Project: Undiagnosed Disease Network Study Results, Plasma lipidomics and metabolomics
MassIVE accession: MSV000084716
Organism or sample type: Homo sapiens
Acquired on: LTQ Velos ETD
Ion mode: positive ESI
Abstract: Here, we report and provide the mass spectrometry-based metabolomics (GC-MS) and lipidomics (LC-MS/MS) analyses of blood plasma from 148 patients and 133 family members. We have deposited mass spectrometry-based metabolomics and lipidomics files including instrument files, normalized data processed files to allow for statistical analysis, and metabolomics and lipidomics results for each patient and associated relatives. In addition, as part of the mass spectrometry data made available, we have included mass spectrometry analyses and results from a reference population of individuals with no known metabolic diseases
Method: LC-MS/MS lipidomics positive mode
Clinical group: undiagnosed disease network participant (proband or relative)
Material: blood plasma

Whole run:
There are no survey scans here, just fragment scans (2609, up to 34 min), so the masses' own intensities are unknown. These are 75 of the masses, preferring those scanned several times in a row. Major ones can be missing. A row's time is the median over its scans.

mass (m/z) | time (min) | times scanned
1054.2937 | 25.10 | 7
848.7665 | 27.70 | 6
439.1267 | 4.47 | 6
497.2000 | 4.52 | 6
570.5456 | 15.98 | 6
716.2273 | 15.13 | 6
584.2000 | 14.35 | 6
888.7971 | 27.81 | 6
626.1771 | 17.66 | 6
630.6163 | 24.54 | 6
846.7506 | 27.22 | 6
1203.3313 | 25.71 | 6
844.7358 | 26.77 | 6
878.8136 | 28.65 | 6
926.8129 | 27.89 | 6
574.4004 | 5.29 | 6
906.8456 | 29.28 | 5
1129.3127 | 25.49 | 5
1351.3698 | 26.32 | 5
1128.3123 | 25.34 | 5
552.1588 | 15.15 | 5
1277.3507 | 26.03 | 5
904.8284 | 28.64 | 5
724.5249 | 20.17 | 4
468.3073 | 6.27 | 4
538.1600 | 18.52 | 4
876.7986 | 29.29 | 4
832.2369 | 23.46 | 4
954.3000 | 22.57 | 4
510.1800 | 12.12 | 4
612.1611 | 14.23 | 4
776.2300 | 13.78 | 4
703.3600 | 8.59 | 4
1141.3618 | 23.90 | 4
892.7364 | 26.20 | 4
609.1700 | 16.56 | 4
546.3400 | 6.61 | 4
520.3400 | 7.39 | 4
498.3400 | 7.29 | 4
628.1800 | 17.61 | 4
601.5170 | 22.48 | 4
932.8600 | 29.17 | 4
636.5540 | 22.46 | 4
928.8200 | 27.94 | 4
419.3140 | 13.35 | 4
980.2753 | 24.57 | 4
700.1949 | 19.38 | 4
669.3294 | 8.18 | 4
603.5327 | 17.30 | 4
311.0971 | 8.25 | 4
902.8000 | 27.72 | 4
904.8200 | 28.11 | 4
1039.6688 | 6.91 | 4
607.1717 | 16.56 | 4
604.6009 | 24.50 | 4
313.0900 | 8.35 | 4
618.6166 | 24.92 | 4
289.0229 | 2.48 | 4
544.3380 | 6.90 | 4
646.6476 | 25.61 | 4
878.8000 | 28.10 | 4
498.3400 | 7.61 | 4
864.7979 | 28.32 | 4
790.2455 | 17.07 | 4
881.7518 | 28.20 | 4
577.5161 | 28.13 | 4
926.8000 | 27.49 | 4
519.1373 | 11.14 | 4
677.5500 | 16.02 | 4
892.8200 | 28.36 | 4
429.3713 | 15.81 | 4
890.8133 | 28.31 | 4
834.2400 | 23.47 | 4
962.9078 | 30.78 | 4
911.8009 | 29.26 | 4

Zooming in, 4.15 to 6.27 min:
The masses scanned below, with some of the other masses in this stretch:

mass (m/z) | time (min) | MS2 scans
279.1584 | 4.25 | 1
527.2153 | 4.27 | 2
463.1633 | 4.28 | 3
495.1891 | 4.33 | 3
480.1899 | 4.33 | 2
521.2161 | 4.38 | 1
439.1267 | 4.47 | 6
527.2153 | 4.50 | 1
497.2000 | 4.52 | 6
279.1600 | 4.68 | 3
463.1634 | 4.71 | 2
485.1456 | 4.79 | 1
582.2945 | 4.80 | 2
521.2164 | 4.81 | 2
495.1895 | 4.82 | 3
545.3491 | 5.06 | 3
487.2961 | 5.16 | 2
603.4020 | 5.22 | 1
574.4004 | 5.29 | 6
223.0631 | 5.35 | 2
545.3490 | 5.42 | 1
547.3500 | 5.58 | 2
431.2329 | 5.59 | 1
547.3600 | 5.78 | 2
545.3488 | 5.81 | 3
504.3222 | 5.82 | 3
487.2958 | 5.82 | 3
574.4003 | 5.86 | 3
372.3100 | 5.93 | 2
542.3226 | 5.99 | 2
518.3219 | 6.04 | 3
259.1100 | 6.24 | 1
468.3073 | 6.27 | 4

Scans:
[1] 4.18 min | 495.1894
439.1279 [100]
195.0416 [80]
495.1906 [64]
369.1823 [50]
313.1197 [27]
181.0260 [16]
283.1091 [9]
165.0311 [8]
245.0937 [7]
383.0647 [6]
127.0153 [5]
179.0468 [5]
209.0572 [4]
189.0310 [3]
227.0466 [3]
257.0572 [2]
Precursor loses C4H8 to 439.1279. Candidate ion formulas, none certain: C21H37O9P2+, score 0.84. The first would be C21H36O9P2 as [M+H]+. Assuming C21H37O9P2+: fragments: 439.1279 C17H29O9P2+, 383.0647 C13H21O9P2+, 369.1823 C19H30O5P+, 313.1197 C15H22O5P+, 283.1091 C14H20O4P+, 245.0937 C11H18O4P+, 209.0572 C7H14O5P+, 195.0416 C6H12O5P+, 181.0260 C5H10O5P+, 179.0468 C6H12O4P+, 165.0311 C5H10O4P+, 127.0153 C2H8O4P+. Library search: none.

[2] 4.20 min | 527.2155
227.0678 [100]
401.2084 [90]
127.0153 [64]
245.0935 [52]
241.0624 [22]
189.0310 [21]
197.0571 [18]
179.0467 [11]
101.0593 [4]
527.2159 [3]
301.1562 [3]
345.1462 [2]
C22H41O10P2+; most likely C22H40O10P2 as [M+H]+. No structure assigned. (p = 0.81).
Structure candidates for C22H40O10P2 [M+H]+, most likely first: COP(=O)(OC)OCC(CO)(CO)COP(=O)(OC)Oc1ccc(C(C)(C)C)cc1C(C)(C)C (in silico): 0.14 | other: 0.86
Fragment ions: 527.2159 = C22H41O10P2+ (precursor) | 401.2084 = C20H34O6P+ | 245.0935 = C11H18O4P+ | 241.0624 = C11H14O4P+ | 227.0678 = C7H16O6P+ | 197.0571 = C6H14O5P+ | 189.0310 = C7H10O4P+ | 179.0467 = C6H12O4P+ | 127.0153 = C2H8O4P+ | 101.0593 = C5H9O2+

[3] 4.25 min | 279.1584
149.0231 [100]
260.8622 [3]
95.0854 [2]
C16H23O4+; most likely C16H22O4 as [M+H]+. No structure assigned. (p = 0.85). Likely class: Benzene and substituted derivatives.
Fragment ions: 149.0231 = C8H5O3+

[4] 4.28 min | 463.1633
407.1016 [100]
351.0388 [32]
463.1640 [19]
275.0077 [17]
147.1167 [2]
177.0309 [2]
Precursor loses C4H8 to 407.1016. Candidate ion formulas, none certain: C20H33O8P2+, score 0.40. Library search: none.

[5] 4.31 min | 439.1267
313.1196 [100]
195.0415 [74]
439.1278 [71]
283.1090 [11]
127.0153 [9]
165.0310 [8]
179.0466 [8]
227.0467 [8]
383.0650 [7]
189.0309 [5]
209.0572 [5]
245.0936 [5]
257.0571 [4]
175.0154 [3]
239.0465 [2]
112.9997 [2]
Candidate ion formulas, none certain: C17H29O9P2+, score 0.55; C22H25NaO6P+, score 0.32. The first would be C17H28O9P2 as [M+H]+. Assuming C17H29O9P2+: peaks explained: 383.0650 C13H21O9P2+, 313.1196 C15H22O5P+, 283.1090 C14H20O4P+, 245.0936 C11H18O4P+, 227.0467 C10H12O4P+, 209.0572 C7H14O5P+, 195.0415 C6H12O5P+, 189.0309 C7H10O4P+, 179.0466 C6H12O4P+, 165.0310 C5H10O4P+, 127.0153 C2H8O4P+. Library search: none.

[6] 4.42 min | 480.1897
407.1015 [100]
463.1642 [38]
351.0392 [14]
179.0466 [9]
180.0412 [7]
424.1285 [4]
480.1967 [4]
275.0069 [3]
Precursor loses NH3 to 463.1642. No confident formula. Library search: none.

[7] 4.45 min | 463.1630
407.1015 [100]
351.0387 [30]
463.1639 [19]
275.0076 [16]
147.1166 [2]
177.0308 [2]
Precursor loses C4H8 to 407.1015. Candidate ion formulas, none certain: C20H33O8P2+, score 0.40. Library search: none.

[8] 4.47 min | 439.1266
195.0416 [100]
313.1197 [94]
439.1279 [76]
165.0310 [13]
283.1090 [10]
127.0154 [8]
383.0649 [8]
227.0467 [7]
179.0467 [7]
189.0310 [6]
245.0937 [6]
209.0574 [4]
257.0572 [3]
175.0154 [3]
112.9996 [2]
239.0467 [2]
Candidate ion formulas, none certain: C17H29O9P2+, score 0.55; C22H25NaO6P+, score 0.31. The first would be C17H28O9P2 as [M+H]+. Assuming C17H29O9P2+: assigned product ions: 383.0649 C13H21O9P2+, 313.1197 C15H22O5P+, 283.1090 C14H20O4P+, 245.0937 C11H18O4P+, 227.0467 C10H12O4P+, 209.0574 C7H14O5P+, 195.0416 C6H12O5P+, 189.0310 C7H10O4P+, 179.0467 C6H12O4P+, 165.0310 C5H10O4P+, 127.0154 C2H8O4P+. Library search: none.

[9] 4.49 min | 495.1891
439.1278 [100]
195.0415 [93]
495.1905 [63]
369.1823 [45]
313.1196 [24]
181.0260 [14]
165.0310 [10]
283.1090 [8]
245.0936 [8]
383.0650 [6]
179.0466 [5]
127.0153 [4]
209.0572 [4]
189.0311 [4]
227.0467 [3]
Precursor loses C4H8 to 439.1278. Candidate ion formulas, none certain: C21H37O9P2+, score 0.84. The first would be C21H36O9P2 as [M+H]+. Assuming C21H37O9P2+: fragment formulas: 439.1278 C17H29O9P2+, 383.0650 C13H21O9P2+, 369.1823 C19H30O5P+, 313.1196 C15H22O5P+, 283.1090 C14H20O4P+, 245.0936 C11H18O4P+, 195.0415 C6H12O5P+, 181.0260 C5H10O5P+, 179.0466 C6H12O4P+, 165.0310 C5H10O4P+, 127.0153 C2H8O4P+. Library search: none.

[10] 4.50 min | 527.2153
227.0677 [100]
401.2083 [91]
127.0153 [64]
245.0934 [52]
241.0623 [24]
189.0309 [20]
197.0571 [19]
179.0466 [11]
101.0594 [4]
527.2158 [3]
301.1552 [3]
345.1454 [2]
C22H41O10P2+; most likely C22H40O10P2 as [M+H]+. No structure assigned. (p = 0.81).
Structure candidates for C22H40O10P2 [M+H]+, most likely first: COP(=O)(OC)OCC(CO)(CO)COP(=O)(OC)Oc1ccc(C(C)(C)C)cc1C(C)(C)C (in silico): 0.14 | other: 0.86
Fragment ions: 527.2158 = C22H41O10P2+ (precursor) | 401.2083 = C20H34O6P+ | 245.0934 = C11H18O4P+ | 241.0623 = C11H14O4P+ | 227.0677 = C7H16O6P+ | 197.0571 = C6H14O5P+ | 189.0309 = C7H10O4P+ | 179.0466 = C6H12O4P+ | 127.0153 = C2H8O4P+ | 101.0594 = C5H9O2+

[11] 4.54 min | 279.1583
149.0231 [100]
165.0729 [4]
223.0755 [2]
Tentatively Dibutyl phthalate, CCCCOC(=O)c1ccccc1C(=O)OCCCC or a related isomer (C16H22O4, [M+H]+). (p = 0.51). Likely class: Benzene and substituted derivatives.
Fragment ions: 149.0231 = C8H5O3+

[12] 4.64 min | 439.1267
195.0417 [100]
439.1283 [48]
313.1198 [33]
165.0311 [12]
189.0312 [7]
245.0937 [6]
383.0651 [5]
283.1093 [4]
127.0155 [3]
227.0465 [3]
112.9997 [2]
Candidate ion formulas, none certain: C17H29O9P2+, score 0.51; C22H25NaO6P+, score 0.32. The first would be C17H28O9P2 as [M+H]+. Assuming C17H29O9P2+: fragment formulas: 383.0651 C13H21O9P2+, 313.1198 C15H22O5P+, 245.0937 C11H18O4P+, 195.0417 C6H12O5P+, 189.0312 C7H10O4P+, 165.0311 C5H10O4P+. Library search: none.

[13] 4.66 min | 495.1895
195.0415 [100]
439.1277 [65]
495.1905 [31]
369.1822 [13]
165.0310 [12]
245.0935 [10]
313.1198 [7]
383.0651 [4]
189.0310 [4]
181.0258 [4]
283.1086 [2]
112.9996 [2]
Precursor loses C4H8 to 439.1277. Candidate ion formulas, none certain: C21H37O9P2+, score 0.85. The first would be C21H36O9P2 as [M+H]+. Assuming C21H37O9P2+: peaks explained: 439.1277 C17H29O9P2+, 383.0651 C13H21O9P2+, 369.1822 C19H30O5P+, 313.1198 C15H22O5P+, 245.0935 C11H18O4P+, 195.0415 C6H12O5P+, 189.0310 C7H10O4P+, 165.0310 C5H10O4P+. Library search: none.

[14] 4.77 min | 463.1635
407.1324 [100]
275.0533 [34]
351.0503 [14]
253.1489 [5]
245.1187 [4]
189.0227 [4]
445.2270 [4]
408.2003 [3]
Ion formula probably C29H23N2O4+. Much of the strong signal is not assigned to this ion.

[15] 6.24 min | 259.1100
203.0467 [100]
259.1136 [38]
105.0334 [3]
Ion formula probably C19H15O+. This scan alone may not settle the call.

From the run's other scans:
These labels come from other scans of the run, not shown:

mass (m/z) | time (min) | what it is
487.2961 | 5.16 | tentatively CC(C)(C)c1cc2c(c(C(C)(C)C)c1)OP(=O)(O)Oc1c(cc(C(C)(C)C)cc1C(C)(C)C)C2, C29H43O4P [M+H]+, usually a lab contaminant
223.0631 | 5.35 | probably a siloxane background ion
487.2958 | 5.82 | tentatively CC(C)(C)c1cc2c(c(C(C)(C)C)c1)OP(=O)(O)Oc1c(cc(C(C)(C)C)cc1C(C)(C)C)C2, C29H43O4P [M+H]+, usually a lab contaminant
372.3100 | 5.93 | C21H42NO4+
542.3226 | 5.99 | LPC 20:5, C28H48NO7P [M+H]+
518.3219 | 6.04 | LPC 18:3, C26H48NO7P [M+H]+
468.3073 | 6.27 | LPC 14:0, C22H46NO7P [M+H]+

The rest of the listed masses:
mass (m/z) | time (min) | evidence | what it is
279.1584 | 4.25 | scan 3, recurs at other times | probably C16H22O4 [M+H]+ (perhaps background, or a peak's tail)
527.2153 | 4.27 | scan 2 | probably C22H40O10P2 [M+H]+
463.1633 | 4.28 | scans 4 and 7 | unlabelled
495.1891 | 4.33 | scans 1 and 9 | unlabelled
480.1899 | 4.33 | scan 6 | unlabelled
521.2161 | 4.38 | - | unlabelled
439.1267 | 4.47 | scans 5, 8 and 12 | unlabelled
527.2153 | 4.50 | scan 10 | probably C22H40O10P2 [M+H]+
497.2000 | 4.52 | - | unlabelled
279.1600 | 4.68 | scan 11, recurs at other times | tentatively Dibutyl phthalate or an isomer, C16H22O4 [M+H]+, usually a lab contaminant (perhaps background, or a peak's tail)
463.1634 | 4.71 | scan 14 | tentatively C29H23N2O4+ (the spectrum may be mixed)
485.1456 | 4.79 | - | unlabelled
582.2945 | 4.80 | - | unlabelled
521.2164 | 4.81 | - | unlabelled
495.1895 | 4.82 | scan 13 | unlabelled
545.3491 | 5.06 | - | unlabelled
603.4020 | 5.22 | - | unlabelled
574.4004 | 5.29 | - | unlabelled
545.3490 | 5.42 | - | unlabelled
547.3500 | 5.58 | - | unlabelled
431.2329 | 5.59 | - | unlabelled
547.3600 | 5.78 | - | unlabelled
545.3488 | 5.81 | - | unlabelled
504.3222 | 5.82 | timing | probably [M+NH4]+ of the molecule that gives 487.2958 (C29H43O4P), usually a lab contaminant
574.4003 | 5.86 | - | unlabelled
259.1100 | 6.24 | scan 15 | tentatively C19H15O+

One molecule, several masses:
- At 5.82 min, 2 masses probably come from one molecule, tentatively CC(C)(C)c1cc2c(c(C(C)(C)C)c1)OP(=O)(O)Oc1c(cc(C(C)(C)C)cc1C(C)(C)C)C2 (C29H43O4P), usually a lab contaminant: 487.2958 [M+H]+ and 504.3222 [M+NH4]+.